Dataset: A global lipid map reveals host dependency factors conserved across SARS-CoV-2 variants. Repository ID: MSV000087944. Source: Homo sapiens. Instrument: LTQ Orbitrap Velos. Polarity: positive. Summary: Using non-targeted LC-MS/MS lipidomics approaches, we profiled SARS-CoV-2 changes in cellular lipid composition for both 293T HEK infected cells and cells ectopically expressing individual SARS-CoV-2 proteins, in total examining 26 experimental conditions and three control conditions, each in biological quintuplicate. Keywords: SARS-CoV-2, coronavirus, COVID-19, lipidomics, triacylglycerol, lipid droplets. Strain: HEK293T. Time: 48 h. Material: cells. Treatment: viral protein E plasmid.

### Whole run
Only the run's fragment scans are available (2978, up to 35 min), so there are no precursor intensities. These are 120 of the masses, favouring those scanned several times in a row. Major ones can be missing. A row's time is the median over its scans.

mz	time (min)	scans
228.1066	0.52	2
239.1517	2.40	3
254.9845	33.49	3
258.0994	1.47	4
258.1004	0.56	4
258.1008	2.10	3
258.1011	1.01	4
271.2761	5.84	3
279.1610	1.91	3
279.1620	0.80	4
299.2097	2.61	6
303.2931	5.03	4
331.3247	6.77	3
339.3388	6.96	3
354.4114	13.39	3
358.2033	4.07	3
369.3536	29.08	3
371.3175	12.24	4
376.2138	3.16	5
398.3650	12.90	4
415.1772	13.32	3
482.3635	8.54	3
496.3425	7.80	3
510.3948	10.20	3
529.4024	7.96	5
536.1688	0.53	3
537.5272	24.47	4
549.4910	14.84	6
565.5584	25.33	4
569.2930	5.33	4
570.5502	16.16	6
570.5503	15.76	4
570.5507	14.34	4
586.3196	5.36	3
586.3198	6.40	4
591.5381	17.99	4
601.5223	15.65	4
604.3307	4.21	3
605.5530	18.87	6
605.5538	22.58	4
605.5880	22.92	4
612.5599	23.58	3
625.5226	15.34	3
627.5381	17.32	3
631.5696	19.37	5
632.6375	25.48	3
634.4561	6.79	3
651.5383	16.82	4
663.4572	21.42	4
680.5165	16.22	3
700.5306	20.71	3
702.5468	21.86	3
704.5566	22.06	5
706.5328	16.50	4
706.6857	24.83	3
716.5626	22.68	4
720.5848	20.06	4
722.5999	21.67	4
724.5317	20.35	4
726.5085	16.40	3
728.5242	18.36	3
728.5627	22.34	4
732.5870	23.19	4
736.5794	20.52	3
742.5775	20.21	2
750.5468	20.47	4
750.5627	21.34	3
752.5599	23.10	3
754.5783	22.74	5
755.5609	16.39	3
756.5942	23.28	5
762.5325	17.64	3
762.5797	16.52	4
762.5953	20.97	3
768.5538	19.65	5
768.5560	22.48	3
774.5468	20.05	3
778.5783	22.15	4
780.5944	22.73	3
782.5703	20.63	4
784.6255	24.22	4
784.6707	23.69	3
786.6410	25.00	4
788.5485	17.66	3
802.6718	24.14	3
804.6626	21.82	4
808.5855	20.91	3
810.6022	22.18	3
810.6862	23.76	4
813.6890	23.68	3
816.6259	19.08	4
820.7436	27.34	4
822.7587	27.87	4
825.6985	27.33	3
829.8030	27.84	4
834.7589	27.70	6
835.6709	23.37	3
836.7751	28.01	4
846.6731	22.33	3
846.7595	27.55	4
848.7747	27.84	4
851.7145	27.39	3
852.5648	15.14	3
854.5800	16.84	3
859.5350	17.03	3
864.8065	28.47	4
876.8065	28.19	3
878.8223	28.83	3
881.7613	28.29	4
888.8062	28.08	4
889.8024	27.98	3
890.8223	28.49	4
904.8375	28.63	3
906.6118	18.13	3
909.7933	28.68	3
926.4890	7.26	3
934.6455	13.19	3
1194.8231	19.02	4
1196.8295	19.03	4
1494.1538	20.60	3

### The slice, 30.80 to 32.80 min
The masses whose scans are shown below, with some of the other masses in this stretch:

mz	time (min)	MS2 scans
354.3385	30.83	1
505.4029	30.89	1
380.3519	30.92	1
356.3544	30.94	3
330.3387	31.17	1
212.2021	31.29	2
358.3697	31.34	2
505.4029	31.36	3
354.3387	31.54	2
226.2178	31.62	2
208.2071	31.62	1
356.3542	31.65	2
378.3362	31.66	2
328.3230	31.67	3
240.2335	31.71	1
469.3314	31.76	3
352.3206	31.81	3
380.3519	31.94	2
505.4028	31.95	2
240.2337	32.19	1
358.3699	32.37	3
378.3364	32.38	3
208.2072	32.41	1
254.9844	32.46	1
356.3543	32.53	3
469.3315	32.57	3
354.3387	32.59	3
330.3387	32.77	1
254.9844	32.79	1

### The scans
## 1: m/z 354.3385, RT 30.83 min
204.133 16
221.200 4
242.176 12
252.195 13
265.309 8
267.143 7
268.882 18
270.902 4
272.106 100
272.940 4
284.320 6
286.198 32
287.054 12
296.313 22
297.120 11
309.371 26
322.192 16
Best ion formula, uncertain: C22H44NO2+. This scan alone may not settle the call. Much of the strong signal is not assigned to this ion.

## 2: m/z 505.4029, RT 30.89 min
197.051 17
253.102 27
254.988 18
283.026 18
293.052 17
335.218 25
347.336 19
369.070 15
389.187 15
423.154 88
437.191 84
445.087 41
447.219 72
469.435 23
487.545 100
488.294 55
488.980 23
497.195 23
Best ion formula, uncertain: C30H53N2O4+. This scan alone may not settle the call. Much of the strong signal is not assigned to this ion.

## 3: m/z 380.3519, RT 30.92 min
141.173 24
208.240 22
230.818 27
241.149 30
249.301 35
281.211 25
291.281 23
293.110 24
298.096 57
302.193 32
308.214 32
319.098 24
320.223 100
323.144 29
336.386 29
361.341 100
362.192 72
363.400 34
Best ion formula, uncertain: C22H47NNaO2+. Another ion of the same compound would help confirm this.

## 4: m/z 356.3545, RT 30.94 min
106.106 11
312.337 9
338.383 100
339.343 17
Best ion formula, uncertain: C22H46NO2+. Much of the strong signal is not assigned to this ion.

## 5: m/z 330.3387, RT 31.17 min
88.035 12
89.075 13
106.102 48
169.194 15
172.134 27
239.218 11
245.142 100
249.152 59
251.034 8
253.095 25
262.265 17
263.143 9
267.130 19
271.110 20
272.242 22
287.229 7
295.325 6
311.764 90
Best ion formula, uncertain: C20H44NO2+. Much of the strong signal is not assigned to this ion.

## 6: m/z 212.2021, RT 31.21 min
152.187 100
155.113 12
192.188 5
Best ion formula, uncertain: C13H26NO+. Much of the strong signal is not assigned to this ion.

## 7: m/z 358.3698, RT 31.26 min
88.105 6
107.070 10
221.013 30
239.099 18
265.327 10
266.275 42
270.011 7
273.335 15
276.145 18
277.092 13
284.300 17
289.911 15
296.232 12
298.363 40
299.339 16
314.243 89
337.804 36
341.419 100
Best ion formula, uncertain: C22H48NO2+.

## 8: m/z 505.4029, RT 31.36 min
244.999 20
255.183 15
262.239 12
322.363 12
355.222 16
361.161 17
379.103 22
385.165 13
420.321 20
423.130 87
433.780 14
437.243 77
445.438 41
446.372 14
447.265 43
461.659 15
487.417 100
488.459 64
Best ion formula, uncertain: C30H53N2O4+. This scan alone may not settle the call. Much of the strong signal is not assigned to this ion.

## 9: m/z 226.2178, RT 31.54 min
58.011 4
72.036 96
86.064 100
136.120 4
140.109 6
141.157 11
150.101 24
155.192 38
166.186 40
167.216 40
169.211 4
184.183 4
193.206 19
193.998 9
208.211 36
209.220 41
Best ion formula, uncertain: C14H28NO+. This scan alone may not settle the call. Much of the strong signal is not assigned to this ion.

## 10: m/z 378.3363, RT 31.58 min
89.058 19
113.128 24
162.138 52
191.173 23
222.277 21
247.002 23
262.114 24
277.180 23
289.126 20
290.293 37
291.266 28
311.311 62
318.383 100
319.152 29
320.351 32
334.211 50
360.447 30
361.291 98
Composition C22H45NNaO2+; not identified further. Another ion of the same compound would help confirm this. Much of the strong signal is not assigned to this ion.

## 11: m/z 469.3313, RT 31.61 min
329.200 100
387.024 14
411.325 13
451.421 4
Best ion formula, uncertain: C28H46NaO4+. This scan alone may not settle the call. Much of the strong signal is not assigned to this ion.

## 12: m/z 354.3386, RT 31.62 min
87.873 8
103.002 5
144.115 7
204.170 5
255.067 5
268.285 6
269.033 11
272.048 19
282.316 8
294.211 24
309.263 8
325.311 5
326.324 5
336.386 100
Best ion formula, uncertain: C22H44NO2+. Much of the strong signal is not assigned to this ion.

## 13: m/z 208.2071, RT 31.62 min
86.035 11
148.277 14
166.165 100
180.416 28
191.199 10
Best ion formula, uncertain: C14H26N+. Much of the strong signal is not assigned to this ion.

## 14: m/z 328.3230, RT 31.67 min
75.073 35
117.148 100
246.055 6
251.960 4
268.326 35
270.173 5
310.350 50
Best ion formula, uncertain: C20H42NO2+. This scan alone may not settle the call. Much of the strong signal is not assigned to this ion.

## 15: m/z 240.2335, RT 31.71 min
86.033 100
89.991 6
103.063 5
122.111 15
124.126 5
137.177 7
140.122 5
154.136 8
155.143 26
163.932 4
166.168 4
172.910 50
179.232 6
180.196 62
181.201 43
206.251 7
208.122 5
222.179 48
Best ion formula, uncertain: C15H30NO+. Much of the strong signal is not assigned to this ion.

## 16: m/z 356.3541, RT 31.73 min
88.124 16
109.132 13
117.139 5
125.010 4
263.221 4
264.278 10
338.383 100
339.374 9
Best ion formula, uncertain: C22H46NO2+. Much of the strong signal is not assigned to this ion.

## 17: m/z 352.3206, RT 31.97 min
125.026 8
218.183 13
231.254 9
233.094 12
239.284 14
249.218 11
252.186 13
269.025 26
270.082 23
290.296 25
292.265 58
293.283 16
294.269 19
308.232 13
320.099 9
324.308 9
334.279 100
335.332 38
Composition C20H43NNaO2+; not identified further. Another ion of the same compound would help confirm this. Much of the strong signal is not assigned to this ion.

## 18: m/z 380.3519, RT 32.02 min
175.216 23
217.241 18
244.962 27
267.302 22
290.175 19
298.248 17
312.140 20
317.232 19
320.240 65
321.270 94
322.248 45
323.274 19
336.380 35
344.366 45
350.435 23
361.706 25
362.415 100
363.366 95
Best ion formula, uncertain: C22H47NNaO2+. Another ion of the same compound would help confirm this. Much of the strong signal is not assigned to this ion.

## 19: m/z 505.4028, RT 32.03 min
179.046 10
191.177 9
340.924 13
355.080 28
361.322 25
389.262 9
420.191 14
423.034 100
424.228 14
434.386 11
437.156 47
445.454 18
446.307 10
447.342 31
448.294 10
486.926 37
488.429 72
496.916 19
Best ion formula, uncertain: C30H53N2O4+. This scan alone may not settle the call. Much of the strong signal is not assigned to this ion.

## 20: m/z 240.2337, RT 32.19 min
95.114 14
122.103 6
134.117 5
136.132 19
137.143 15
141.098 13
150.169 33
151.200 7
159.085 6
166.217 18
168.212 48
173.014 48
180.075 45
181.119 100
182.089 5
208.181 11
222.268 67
Best ion formula, uncertain: C15H30NO+. This scan alone may not settle the call. Much of the strong signal is not assigned to this ion.

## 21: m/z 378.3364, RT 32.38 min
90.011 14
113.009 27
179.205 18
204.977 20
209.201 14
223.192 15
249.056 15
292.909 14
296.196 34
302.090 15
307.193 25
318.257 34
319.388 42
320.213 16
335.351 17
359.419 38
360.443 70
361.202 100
Best ion formula, uncertain: C22H45NNaO2+. Another ion of the same compound would help confirm this. Much of the strong signal is not assigned to this ion.

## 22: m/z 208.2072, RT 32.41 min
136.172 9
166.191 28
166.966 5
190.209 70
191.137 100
Best ion formula, uncertain: C14H26N+. Much of the strong signal is not assigned to this ion.

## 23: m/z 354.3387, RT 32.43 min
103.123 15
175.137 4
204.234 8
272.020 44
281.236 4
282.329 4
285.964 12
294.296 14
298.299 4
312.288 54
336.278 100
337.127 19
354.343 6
Best ion formula, uncertain: C22H44NO2+. Much of the strong signal is not assigned to this ion.

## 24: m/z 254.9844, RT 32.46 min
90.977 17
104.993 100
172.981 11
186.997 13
Likely salt cluster ion: C5H7O6Na4+.

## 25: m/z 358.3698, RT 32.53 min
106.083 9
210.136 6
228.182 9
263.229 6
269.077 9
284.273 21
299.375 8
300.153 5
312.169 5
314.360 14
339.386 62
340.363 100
Best ion formula, uncertain: C22H48NO2+.

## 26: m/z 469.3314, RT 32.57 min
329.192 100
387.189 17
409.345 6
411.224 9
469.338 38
Best ion formula, uncertain: C28H46NaO4+. This scan alone may not settle the call. Much of the strong signal is not assigned to this ion.

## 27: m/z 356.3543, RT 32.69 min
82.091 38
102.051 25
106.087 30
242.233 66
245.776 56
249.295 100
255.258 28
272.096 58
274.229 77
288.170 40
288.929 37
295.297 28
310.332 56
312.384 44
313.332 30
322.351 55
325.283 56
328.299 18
Best ion formula, uncertain: C22H46NO2+.

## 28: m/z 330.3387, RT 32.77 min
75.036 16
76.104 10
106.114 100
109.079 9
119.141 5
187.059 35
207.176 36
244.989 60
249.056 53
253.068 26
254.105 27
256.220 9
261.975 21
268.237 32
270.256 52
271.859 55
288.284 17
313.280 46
Best ion formula, uncertain: C20H44NO2+. Much of the strong signal is not assigned to this ion.

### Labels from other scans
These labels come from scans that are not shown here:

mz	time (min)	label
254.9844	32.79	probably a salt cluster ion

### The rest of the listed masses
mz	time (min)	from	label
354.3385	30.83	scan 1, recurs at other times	tentatively C22H44NO2+ (the spectrum may be mixed) (perhaps background, or a peak's tail)
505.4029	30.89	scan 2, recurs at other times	tentatively C30H53N2O4+ (the spectrum may be mixed) (perhaps background, or a peak's tail)
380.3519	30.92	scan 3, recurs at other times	tentatively C22H47NNaO2+ (perhaps background, or a peak's tail)
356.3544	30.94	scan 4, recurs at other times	tentatively C22H46NO2+ (the spectrum may be mixed) (perhaps background, or a peak's tail)
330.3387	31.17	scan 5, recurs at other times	tentatively C20H44NO2+ (the spectrum may be mixed) (perhaps background, or a peak's tail)
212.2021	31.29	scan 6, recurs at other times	tentatively C13H26NO+ (the spectrum may be mixed) (perhaps background, or a peak's tail)
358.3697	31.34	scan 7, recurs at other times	tentatively C22H48NO2+ (perhaps background, or a peak's tail)
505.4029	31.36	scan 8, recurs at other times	tentatively C30H53N2O4+ (the spectrum may be mixed) (perhaps background, or a peak's tail)
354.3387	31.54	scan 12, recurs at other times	tentatively C22H44NO2+ (the spectrum may be mixed) (perhaps background, or a peak's tail)
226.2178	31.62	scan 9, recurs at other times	tentatively C14H28NO+ (the spectrum may be mixed) (perhaps background, or a peak's tail)
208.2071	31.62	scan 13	tentatively C14H26N+ (the spectrum may be mixed)
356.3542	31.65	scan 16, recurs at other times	tentatively C22H46NO2+ (the spectrum may be mixed) (perhaps background, or a peak's tail)
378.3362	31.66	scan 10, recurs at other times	probably C22H45NNaO2+ (the spectrum may be mixed) (perhaps background, or a peak's tail)
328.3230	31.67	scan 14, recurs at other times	tentatively C20H42NO2+ (the spectrum may be mixed) (perhaps background, or a peak's tail)
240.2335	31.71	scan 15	tentatively C15H30NO+ (the spectrum may be mixed)
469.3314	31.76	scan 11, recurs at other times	tentatively C28H46NaO4+ (the spectrum may be mixed) (perhaps background, or a peak's tail)
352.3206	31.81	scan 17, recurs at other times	probably C20H43NNaO2+ (the spectrum may be mixed) (perhaps background, or a peak's tail)
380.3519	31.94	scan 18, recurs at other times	tentatively C22H47NNaO2+ (the spectrum may be mixed) (perhaps background, or a peak's tail)
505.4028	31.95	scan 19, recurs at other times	tentatively C30H53N2O4+ (the spectrum may be mixed) (perhaps background, or a peak's tail)
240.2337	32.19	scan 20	tentatively C15H30NO+ (the spectrum may be mixed)
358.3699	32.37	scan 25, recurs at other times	tentatively C22H48NO2+ (perhaps background, or a peak's tail)
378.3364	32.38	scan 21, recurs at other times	tentatively C22H45NNaO2+ (the spectrum may be mixed) (perhaps background, or a peak's tail)
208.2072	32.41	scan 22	tentatively C14H26N+ (the spectrum may be mixed)
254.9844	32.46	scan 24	probably a salt cluster ion
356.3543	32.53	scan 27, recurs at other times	tentatively C22H46NO2+ (perhaps background, or a peak's tail)
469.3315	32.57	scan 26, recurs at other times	tentatively C28H46NaO4+ (the spectrum may be mixed) (perhaps background, or a peak's tail)
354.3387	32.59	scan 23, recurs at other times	tentatively C22H44NO2+ (the spectrum may be mixed) (perhaps background, or a peak's tail)
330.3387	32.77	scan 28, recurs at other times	tentatively C20H44NO2+ (the spectrum may be mixed) (perhaps background, or a peak's tail)